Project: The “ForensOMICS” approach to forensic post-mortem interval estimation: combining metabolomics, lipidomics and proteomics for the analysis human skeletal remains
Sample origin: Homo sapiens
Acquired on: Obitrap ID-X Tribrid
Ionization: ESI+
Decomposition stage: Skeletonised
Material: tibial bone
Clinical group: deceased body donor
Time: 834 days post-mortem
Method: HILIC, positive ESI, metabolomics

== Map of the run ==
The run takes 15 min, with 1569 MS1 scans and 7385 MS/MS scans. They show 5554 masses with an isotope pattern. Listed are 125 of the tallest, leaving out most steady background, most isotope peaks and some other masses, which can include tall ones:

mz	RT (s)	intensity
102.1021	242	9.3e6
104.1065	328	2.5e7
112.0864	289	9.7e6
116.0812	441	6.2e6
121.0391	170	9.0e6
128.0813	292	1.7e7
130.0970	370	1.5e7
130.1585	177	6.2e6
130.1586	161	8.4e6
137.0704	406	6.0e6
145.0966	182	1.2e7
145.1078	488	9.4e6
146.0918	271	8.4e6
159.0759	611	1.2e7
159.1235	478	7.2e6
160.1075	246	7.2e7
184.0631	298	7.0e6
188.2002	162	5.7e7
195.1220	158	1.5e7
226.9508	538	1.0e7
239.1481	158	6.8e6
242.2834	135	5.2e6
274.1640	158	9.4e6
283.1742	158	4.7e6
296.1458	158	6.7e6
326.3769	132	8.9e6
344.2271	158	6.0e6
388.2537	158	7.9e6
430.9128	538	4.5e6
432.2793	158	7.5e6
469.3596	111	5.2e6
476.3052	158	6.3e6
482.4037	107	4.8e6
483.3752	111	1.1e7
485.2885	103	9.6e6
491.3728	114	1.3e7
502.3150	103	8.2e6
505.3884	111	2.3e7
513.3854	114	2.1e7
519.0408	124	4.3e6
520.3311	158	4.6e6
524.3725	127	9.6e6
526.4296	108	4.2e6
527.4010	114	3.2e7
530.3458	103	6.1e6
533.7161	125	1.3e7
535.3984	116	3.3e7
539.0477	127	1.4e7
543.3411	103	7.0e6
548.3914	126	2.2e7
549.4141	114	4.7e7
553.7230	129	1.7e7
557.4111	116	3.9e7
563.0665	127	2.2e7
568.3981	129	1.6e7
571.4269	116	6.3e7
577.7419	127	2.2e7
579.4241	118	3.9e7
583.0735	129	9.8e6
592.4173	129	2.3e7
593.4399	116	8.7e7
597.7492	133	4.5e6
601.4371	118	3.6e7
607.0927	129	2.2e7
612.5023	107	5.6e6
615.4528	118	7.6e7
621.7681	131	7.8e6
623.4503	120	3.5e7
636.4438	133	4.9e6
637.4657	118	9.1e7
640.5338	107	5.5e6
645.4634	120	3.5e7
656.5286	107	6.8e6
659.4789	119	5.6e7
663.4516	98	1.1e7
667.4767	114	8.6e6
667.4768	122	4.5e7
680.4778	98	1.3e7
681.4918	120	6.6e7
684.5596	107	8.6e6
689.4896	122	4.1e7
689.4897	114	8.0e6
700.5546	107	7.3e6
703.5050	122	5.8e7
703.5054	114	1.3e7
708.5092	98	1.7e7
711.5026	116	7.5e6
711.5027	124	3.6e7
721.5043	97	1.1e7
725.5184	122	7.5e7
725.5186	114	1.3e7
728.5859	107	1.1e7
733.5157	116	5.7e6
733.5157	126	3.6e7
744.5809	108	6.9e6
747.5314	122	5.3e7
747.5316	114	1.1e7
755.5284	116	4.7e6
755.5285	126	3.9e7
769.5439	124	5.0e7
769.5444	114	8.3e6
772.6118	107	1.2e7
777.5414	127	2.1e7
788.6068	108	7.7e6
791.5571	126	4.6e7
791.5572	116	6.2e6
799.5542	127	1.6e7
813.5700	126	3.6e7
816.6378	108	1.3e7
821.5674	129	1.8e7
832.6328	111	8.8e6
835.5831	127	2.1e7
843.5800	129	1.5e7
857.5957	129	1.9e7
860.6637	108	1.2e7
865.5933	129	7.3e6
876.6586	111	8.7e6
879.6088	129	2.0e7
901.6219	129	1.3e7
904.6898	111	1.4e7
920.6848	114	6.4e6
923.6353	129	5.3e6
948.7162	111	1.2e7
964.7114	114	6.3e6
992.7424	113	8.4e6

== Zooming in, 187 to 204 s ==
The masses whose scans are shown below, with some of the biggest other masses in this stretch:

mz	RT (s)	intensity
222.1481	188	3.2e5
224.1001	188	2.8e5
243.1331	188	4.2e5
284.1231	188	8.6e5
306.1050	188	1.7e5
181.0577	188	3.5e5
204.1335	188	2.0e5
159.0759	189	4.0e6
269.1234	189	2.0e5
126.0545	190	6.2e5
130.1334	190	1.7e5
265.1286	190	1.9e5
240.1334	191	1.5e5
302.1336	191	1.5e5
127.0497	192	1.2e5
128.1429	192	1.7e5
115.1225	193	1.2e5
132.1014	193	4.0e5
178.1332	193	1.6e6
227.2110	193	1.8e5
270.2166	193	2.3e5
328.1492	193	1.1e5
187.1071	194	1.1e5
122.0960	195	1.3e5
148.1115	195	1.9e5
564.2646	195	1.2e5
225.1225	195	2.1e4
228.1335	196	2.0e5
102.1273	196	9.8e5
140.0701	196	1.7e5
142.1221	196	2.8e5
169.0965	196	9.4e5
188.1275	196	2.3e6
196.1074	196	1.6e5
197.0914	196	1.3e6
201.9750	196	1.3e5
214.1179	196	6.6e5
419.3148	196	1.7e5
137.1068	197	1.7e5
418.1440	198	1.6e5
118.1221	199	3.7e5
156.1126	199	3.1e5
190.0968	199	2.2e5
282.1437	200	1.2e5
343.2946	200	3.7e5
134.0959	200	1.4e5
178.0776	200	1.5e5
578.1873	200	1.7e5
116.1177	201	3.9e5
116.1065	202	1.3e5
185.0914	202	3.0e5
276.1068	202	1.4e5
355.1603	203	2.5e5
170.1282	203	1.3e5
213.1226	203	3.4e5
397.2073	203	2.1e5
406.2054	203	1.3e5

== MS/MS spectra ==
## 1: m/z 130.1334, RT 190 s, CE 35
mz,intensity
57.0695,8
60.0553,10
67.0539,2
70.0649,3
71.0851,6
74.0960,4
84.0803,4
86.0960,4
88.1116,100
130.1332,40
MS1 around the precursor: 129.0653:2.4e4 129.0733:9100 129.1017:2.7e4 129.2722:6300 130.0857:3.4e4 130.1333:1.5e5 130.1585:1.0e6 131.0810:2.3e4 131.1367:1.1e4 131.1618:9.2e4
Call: Likely formula C6H15N3 ([M+H]+, ion C6H16N3+). Confidence 0.99. Class: Organonitrogen compounds.
Fragment ions:
  57.0695: C4H9+ (C2H7N3 lost)
  71.0851: C5H11+ (CH5N3 lost)
  74.0960: C4H12N+ (C2H4N2 lost)
  86.0960: C5H12N+ (CH4N2 lost)
  88.1116: C5H14N+ (CH2N2 lost)
  130.1332: precursor
Structure candidates for C6H15N3 [M+H]+, most likely first:
  2-pentylguanidine, CCCCCN=C(N)N, p=6%
  2-(3-methylbutyl)guanidine, CC(C)CCN=C(N)N, p=5%
  other, p=89%

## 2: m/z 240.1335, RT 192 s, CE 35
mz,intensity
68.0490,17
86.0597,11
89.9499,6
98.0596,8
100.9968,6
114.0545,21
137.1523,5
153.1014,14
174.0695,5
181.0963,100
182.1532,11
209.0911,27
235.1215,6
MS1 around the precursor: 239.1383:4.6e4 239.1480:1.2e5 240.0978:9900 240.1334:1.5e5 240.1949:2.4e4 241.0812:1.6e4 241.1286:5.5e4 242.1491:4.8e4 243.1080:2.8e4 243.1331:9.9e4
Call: Likely formula C11H17N3O3 ([M+H]+, ion C11H18N3O3+). Confidence 0.91. Class: Carboxylic acids and derivatives.
Fragment ions:
  68.0490: C4H6N+
  86.0597: C4H8NO+
  98.0596: C5H8NO+
  100.9968: C2HN2O3+
  114.0545: C5H8NO2+
  153.1014: C8H13N2O+ (C3H5NO2 lost)
  181.0963: C9H13N2O2+ (C2H5NO lost)
  209.0911: C10H13N2O3+ (CH5N lost)

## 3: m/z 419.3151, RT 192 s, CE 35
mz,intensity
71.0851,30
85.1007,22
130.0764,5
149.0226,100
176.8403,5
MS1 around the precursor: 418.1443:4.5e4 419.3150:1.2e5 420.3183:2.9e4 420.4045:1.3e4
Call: Composition C26H43O4+; not identified further. Confidence 0.95.
Fragment ions:
  71.0851: C5H11+
  85.1007: C6H13+
  149.0226: C8H5O3+

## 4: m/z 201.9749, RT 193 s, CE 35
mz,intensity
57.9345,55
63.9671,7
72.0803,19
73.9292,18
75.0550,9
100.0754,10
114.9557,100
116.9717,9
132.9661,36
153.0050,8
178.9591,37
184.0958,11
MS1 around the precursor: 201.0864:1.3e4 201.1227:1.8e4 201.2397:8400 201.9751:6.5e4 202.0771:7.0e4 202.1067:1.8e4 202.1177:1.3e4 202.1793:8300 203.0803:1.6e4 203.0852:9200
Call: Likely inorganic or metal-containing ion. Confidence 0.80. The spectrum may be mixed.

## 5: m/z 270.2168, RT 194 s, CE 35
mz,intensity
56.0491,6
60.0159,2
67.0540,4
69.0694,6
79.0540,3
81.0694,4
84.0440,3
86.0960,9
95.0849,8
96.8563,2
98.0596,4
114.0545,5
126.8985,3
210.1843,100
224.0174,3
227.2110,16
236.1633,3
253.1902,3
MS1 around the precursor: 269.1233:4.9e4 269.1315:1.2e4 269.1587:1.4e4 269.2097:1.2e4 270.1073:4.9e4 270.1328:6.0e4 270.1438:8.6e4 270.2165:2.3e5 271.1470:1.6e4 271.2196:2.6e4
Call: Likely formula C14H27N3O2 ([M+H]+, ion C14H28N3O2+). Confidence 0.86.
Fragment ions:
  56.0491: C3H6N+
  69.0694: C5H9+
  81.0694: C6H9+
  86.0960: C5H12N+
  95.0849: C7H11+
  114.0545: C5H8NO2+
  210.1843: C13H24NO+ (CH4N2O lost)
  227.2110: C13H27N2O+ (HNCO lost)

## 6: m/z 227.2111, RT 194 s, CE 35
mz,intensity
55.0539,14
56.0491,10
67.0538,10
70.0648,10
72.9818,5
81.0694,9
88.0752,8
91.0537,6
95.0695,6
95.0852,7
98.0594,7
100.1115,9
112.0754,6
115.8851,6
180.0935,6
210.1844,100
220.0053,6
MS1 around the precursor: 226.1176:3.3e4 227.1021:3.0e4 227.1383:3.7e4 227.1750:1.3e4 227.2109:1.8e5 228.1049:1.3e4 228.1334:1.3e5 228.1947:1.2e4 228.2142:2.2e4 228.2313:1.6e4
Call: Composition C13H27N2O+; not identified further. Confidence 0.95.
Fragment ions:
  55.0539: C4H7+
  56.0491: C3H6N+
  67.0538: C5H7+
  70.0648: C4H8N+
  81.0694: C6H9+
  88.0752: C4H10NO+
  91.0537: C7H7+
  95.0852: C7H11+
  98.0594: C5H8NO+
  100.1115: C6H14N+
  112.0754: C6H10NO+
  210.1844: C13H24NO+ (NH3 lost)

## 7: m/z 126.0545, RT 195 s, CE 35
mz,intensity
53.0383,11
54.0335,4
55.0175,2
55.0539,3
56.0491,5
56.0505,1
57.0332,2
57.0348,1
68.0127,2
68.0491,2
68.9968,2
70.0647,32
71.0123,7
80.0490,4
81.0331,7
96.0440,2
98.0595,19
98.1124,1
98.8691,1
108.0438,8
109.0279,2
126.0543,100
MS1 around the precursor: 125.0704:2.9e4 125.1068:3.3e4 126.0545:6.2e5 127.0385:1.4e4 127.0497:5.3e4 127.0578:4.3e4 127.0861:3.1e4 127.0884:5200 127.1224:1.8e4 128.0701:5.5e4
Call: Composition C6H8NO2+; not identified further. Confidence 1.00.
Fragment ions:
  53.0383: C4H5+ (C2H3NO2 lost)
  54.0335: C3H4N+ (C3H4O2 lost)
  55.0175: C3H3O+ (C3H5NO lost)
  55.0539: C4H7+ (C2HNO2 lost)
  56.0491: C3H6N+ (C3H2O2 lost)
  57.0332: C3H5O+ (C3H3NO lost)
  68.0127: C3H2NO+ (C3H6O lost)
  68.0491: C4H6N+ (C2H2O2 lost)
  68.9968: C3HO2+ (C3H7N lost)
  70.0647: C4H8N+ (C2O2 lost)
  71.0123: C3H3O2+ (C3H5N lost)
  80.0490: C5H6N+ (CH2O2 lost)
  81.0331: C5H5O+ (CH3NO lost)
  96.0440: C5H6NO+ (CH2O lost)
  98.0595: C5H8NO+ (CO lost)
  108.0438: C6H6NO+ (H2O lost)
  109.0279: C6H5O2+ (NH3 lost)
  126.0543: precursor

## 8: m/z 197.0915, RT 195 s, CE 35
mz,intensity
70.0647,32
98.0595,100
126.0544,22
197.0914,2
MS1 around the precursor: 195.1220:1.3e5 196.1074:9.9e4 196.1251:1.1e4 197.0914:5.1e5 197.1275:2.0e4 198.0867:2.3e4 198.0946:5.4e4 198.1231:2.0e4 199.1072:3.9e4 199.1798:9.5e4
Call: Composition C9H13N2O3+; not identified further. Confidence 0.99.
Fragment ions:
  70.0647: C4H8N+
  98.0595: C5H8NO+ (C4H5NO2 lost)
  126.0544: C6H8NO2+ (C3H5NO lost)
  197.0914: precursor
Structure candidates for C9H14N2O4 [M+H-H2O]+, most likely first:
  2-[[2-(2-oxopyrrolidin-1-yl)acetyl]amino]propanoic acid, CC(NC(=O)CN1CCCC1=O)C(=O)O, p=23%
  other, p=77%

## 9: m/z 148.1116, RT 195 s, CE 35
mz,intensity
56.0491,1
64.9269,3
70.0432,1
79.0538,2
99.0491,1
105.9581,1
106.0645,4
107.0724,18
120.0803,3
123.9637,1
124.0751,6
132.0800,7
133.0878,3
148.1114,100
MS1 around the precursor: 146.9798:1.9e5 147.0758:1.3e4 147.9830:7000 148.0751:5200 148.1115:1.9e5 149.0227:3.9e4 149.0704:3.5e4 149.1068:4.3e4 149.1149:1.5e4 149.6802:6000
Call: Composition C10H14N+; not identified further. Confidence 0.97.
Fragment ions:
  56.0491: C3H6N+ (C7H8 lost)
  79.0538: C6H7+ (C4H7N lost)
  106.0645: C7H8N+ (C3H6 lost)
  107.0724: C7H9N+•
  120.0803: C8H10N+ (C2H4 lost)
  132.0800: C9H10N+ (CH4 lost)
  148.1114: precursor

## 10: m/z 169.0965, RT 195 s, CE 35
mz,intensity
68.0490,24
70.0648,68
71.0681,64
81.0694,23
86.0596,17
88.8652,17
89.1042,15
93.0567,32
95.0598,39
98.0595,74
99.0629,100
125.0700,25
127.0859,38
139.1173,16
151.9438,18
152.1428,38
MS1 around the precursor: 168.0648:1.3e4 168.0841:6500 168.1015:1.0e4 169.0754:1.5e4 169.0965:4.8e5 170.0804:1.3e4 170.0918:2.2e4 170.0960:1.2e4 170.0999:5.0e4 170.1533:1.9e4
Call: Ion formula probably C8H13N2O2+. Confidence 0.81.
Fragment ions:
  68.0490: C4H6N+
  70.0648: C4H8N+ (C4H5NO2 lost)
  81.0694: C6H9+ (C2H4N2O2 lost)
  86.0596: C4H8NO+ (C4H5NO lost)
  93.0567: C6H7N+•
  95.0598: C5H7N2+ (C3H6O2 lost)
  98.0595: C5H8NO+ (C3H5NO lost)
  125.0700: C6H9N2O+ (C2H4O lost)
  127.0859: C6H11N2O+ (C2H2O lost)
Structure candidates for C8H12N2O2 [M+H]+, most likely first:
  Cyclo(-Ala-Pro), CC1N=C(O)C2CCCN2C1=O, p=9%
  CCN1C(=O)CN2C(=O)CCC12, p=5%
  other, p=86%

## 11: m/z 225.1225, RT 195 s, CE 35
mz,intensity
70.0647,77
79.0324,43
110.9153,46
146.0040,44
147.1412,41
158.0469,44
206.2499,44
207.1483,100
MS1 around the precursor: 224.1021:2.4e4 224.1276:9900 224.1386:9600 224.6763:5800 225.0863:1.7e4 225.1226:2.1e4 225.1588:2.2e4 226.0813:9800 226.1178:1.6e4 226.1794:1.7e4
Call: Ion formula probably C11H17N2O3+. This scan alone may not settle the call. The spectrum may be mixed.

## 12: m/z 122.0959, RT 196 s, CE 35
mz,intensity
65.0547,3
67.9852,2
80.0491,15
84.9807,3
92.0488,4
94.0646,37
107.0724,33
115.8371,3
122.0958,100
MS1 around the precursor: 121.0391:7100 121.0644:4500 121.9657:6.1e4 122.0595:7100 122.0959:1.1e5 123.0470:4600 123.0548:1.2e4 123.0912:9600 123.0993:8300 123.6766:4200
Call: Composition C8H12N+; not identified further. Confidence 1.00.
Fragment ions:
  80.0491: C5H6N+ (C3H6 lost)
  92.0488: C6H6N+ (C2H6 lost)
  94.0646: C6H8N+ (C2H4 lost)
  107.0724: C7H9N+•
  122.0958: precursor

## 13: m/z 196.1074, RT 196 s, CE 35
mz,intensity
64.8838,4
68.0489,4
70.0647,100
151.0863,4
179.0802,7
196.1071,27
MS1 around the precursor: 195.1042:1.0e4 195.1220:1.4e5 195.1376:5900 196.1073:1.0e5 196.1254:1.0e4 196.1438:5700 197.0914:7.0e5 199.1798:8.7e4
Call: Composition C9H14N3O2+; not identified further. Confidence 0.99.
Fragment ions:
  70.0647: C4H8N+
  151.0863: C8H11N2O+ (CH3NO lost)
  179.0802: C9H11N2O2+ (NH3 lost)
  196.1071: precursor

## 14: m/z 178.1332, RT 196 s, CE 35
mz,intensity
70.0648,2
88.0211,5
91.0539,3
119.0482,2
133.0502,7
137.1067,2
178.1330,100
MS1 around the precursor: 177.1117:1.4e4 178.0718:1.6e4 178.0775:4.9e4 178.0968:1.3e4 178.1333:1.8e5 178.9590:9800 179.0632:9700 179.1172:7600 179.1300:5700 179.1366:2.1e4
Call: Composition C10H16N3+; not identified further. This scan alone may not settle the call.

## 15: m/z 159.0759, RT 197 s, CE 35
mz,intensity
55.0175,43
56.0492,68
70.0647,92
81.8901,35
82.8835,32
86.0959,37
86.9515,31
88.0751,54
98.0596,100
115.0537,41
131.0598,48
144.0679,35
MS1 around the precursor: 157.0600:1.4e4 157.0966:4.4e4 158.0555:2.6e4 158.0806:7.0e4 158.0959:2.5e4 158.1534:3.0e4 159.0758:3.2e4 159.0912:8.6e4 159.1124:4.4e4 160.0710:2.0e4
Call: Likely formula C6H10N2O3 ([M+H]+, ion C6H11N2O3+). Confidence 0.87. The spectrum may be mixed.
Fragment ions:
  55.0175: C3H3O+
  56.0492: C3H6N+
  70.0647: C4H8N+ (C2H3NO3 lost)
  88.0751: C4H10NO+ (C2HNO2 lost)
  98.0596: C5H8NO+ (CH3NO2 lost)
Structure candidates for C6H10N2O3 [M+H]+, most likely first:
  1-(Hydroxymethyl)-5,5-dimethylhydantoin, CC1(C)C(=O)NC(=O)N1CO, p=15%
  other, p=85%

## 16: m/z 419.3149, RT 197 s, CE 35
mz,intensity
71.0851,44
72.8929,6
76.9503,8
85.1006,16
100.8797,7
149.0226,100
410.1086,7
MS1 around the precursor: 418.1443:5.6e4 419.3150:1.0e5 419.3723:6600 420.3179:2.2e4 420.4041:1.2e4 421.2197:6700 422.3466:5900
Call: Likely formula C26H42O4 ([M+H]+, ion C26H43O4+). Confidence 0.96.
Fragment ions:
  71.0851: C5H11+
  85.1006: C6H13+
  149.0226: C8H5O3+

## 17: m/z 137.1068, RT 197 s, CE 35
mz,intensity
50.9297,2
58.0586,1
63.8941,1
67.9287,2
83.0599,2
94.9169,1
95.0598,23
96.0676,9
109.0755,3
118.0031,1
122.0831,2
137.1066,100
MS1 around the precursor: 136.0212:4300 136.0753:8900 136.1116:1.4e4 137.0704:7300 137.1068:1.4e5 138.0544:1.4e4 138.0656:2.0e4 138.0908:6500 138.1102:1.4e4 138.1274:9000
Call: Composition C8H13N2+; not identified further. Confidence 1.00.
Fragment ions:
  83.0599: C4H7N2+ (C4H6 lost)
  95.0598: C5H7N2+ (C3H6 lost)
  109.0755: C6H9N2+ (C2H4 lost)
  137.1066: precursor

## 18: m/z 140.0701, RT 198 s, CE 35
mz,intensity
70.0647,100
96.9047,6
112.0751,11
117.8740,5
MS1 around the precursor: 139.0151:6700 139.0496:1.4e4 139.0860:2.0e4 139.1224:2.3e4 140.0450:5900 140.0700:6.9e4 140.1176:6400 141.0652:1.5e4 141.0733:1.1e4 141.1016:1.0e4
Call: Composition C7H10NO2+; not identified further. Possibly formed in the source. Confidence 1.00.
Fragment ions:
  70.0647: C4H8N+ (C3H2O2 lost)
  112.0751: C6H10NO+ (CO lost)

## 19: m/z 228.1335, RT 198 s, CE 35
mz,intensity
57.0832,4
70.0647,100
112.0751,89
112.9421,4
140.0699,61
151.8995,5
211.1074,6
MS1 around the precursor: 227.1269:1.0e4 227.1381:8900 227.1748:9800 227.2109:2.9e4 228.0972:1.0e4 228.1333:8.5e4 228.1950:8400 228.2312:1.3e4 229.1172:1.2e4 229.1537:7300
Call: Likely formula C10H17N3O3 ([M+H]+, ion C10H18N3O3+). Confidence 0.98. Class: Carboxylic acids and derivatives.
Fragment ions:
  70.0647: C4H8N+
  112.0751: C6H10NO+
  140.0699: C7H10NO2+ (C3H8N2O lost)
  211.1074: C10H15N2O3+ (NH3 lost)
Structure candidates for C10H17N3O3 [M+H]+, most likely first:
  CC(=O)N1CCCC1C(=O)NC(C)C(N)=O (in silico), p=16%
  other, p=84%

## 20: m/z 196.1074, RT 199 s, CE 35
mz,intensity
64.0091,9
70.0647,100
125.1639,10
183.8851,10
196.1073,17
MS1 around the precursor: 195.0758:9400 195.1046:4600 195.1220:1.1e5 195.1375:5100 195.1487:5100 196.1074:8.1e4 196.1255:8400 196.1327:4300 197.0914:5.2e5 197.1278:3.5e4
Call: Composition C9H14N3O2+; not identified further. Confidence 0.93.
Fragment ions:
  70.0647: C4H8N+
  196.1073: precursor

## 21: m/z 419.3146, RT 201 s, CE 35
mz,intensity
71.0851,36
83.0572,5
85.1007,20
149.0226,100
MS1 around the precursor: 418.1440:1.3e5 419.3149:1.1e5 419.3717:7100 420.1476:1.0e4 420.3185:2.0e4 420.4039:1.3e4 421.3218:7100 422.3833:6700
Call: [M+H]+ of C26H42O4; probably Diisononyl phthalate, CC(C)CCCCCCOC(=O)c1ccccc1C(=O)OCCCCCCC(C)C or a near isomer. Confidence 0.83.
Fragment ions:
  71.0851: C5H11+
  85.1007: C6H13+
  149.0226: C8H5O3+
Structure candidates for C26H42O4 [M+H]+, most likely first:
  Diisononyl phthalate, CC(C)CCCCCCOC(=O)c1ccccc1C(=O)OCCCCCCC(C)C, p=21%
  Bis(3,5,5-trimethylhexyl) phthalate, CC(CCOC(=O)c1ccccc1C(=O)OCCC(C)CC(C)(C)C)CC(C)(C)C, p=9%
  bis(2,4-dimethylheptyl) benzene-1,2-dicarboxylate, CCCC(C)CC(C)COC(=O)c1ccccc1C(=O)OCC(C)CC(C)CCC, p=5%
  Dinonyl phthalate, CCCCCCCCCOC(=O)c1ccccc1C(=O)OCCCCCCCCC, p=4%
  other, p=61%

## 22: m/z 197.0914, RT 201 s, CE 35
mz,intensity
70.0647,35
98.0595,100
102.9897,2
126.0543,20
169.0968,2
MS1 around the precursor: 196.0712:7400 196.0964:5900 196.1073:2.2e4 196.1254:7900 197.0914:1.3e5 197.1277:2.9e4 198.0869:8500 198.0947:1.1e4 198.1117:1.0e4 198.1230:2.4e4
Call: Composition C9H13N2O3+; not identified further. Confidence 0.99.
Fragment ions:
  70.0647: C4H8N+
  98.0595: C5H8NO+ (C4H5NO2 lost)
  126.0543: C6H8NO2+ (C3H5NO lost)
Structure candidates for C9H14N2O4 [M+H-H2O]+, most likely first:
  2-[[2-(2-oxopyrrolidin-1-yl)acetyl]amino]propanoic acid, CC(NC(=O)CN1CCCC1=O)C(=O)O, p=23%
  other, p=77%

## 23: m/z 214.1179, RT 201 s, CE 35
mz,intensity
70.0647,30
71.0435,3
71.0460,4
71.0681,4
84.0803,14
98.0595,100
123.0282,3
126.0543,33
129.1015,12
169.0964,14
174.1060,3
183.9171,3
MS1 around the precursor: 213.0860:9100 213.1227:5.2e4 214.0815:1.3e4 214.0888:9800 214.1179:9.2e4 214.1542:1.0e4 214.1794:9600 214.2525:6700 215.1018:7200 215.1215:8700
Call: Likely formula C9H15N3O3 ([M+H]+, ion C9H16N3O3+). Confidence 0.90.
Fragment ions:
  70.0647: C4H8N+
  84.0803: C5H10N+
  98.0595: C5H8NO+
  126.0543: C6H8NO2+ (C3H8N2O lost)
  129.1015: C6H13N2O+ (C3H3NO2 lost)
  169.0964: C8H13N2O2+ (CH3NO lost)
Structure candidates for C9H15N3O3 [M+H]+, most likely first:
  CC(NC(=O)C1CCCN1C=O)C(N)=O (in silico), p=13%
  2-[[2-(2-oxopyrrolidin-1-yl)acetyl]amino]propanamide, CC(NC(=O)CN1CCCC1=O)C(N)=O, p=8%
  other, p=79%

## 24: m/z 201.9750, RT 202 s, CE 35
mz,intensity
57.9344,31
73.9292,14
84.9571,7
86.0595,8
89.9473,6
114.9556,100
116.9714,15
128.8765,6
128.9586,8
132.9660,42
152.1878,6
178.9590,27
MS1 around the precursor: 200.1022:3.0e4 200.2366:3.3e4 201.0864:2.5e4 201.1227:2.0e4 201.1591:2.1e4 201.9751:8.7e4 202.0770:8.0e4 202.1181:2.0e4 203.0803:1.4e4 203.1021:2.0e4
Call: Likely inorganic or metal-containing ion. Confidence 0.80. The spectrum may be mixed.

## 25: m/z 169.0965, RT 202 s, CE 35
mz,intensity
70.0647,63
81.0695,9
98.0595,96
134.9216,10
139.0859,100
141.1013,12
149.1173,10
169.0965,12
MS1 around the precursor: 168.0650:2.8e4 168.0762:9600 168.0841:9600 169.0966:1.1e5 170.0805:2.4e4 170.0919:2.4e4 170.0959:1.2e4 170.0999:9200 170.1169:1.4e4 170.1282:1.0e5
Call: Composition C8H13N2O2+; not identified further. Confidence 0.99.
Fragment ions:
  70.0647: C4H8N+ (C4H5NO2 lost)
  81.0695: C6H9+ (C2H4N2O2 lost)
  98.0595: C5H8NO+ (C3H5NO lost)
  139.0859: C7H11N2O+ (CH2O lost)
  141.1013: C7H13N2O+ (CO lost)
  169.0965: precursor

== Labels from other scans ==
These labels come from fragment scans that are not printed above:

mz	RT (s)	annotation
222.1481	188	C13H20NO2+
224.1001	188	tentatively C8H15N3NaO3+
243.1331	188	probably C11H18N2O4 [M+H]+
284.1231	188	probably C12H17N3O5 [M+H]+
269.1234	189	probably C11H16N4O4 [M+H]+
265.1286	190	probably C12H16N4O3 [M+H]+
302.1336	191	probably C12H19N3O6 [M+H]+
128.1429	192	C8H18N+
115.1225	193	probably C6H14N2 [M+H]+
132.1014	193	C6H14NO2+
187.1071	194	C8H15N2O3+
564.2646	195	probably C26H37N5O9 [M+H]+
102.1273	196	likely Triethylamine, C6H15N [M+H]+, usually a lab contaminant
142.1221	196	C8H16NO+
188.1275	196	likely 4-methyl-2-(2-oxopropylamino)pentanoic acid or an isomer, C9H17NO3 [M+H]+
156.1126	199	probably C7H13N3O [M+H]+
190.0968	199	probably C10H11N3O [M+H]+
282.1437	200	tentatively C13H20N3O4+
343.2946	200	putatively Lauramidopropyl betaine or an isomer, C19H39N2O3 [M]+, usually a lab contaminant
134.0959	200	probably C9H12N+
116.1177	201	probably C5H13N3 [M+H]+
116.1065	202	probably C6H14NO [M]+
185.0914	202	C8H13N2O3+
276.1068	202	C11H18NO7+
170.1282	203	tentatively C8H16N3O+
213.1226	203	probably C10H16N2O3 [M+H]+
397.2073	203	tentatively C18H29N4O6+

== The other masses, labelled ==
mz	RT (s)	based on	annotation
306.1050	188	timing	probably [M+Na]+ of the molecule that gives 284.1231 (C12H17N3O5)
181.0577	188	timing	probably [M+Na]+ of the molecule that gives 159.0759 (C6H10N2O3)
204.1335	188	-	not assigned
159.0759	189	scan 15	probably C6H10N2O3 [M+H]+ (the spectrum may be mixed)
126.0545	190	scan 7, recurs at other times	C6H8NO2+ (perhaps background, or a peak's tail)
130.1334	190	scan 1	probably C6H15N3 [M+H]+
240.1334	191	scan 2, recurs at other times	probably C11H17N3O3 [M+H]+ (perhaps background, or a peak's tail)
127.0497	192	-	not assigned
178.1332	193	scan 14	probably C10H16N3+
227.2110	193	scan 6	C13H27N2O+
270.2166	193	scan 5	probably C14H27N3O2 [M+H]+
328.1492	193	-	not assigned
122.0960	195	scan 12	C8H12N+
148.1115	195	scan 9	C10H14N+
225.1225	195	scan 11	tentatively C11H17N2O3+ (the spectrum may be mixed)
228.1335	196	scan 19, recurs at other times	probably C10H17N3O3 [M+H]+ (perhaps background, or a peak's tail)
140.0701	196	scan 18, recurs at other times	C7H10NO2+ (perhaps background, or a peak's tail)
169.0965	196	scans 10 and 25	tentatively C8H13N2O2+
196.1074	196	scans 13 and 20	C9H14N3O2+
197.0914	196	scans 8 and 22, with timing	probably [M+H-NH3]+ of the molecule that gives 214.1179 (C9H15N3O3)
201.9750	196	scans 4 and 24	probably an inorganic or metal-containing ion
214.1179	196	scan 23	probably C9H15N3O3 [M+H]+
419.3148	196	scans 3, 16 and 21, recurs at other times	likely Diisononyl phthalate or an isomer, C26H42O4 [M+H]+, usually a lab contaminant (perhaps background, or a peak's tail)
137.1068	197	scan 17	C8H13N2+
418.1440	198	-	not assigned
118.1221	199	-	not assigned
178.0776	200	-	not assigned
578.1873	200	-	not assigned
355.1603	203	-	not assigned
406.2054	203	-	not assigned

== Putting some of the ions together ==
- At 188 s, 2 masses probably come from one molecule, C12H17N3O5: 284.1231 [M+H]+ and 306.1050 [M+Na]+.
- At 189 s, 2 masses probably come from one molecule, C6H10N2O3: 159.0759 [M+H]+ and 181.0577 [M+Na]+.
- At 196 s, 2 masses probably come from one molecule, C9H15N3O3: 214.1179 [M+H]+ and 197.0914 [M+H-NH3]+.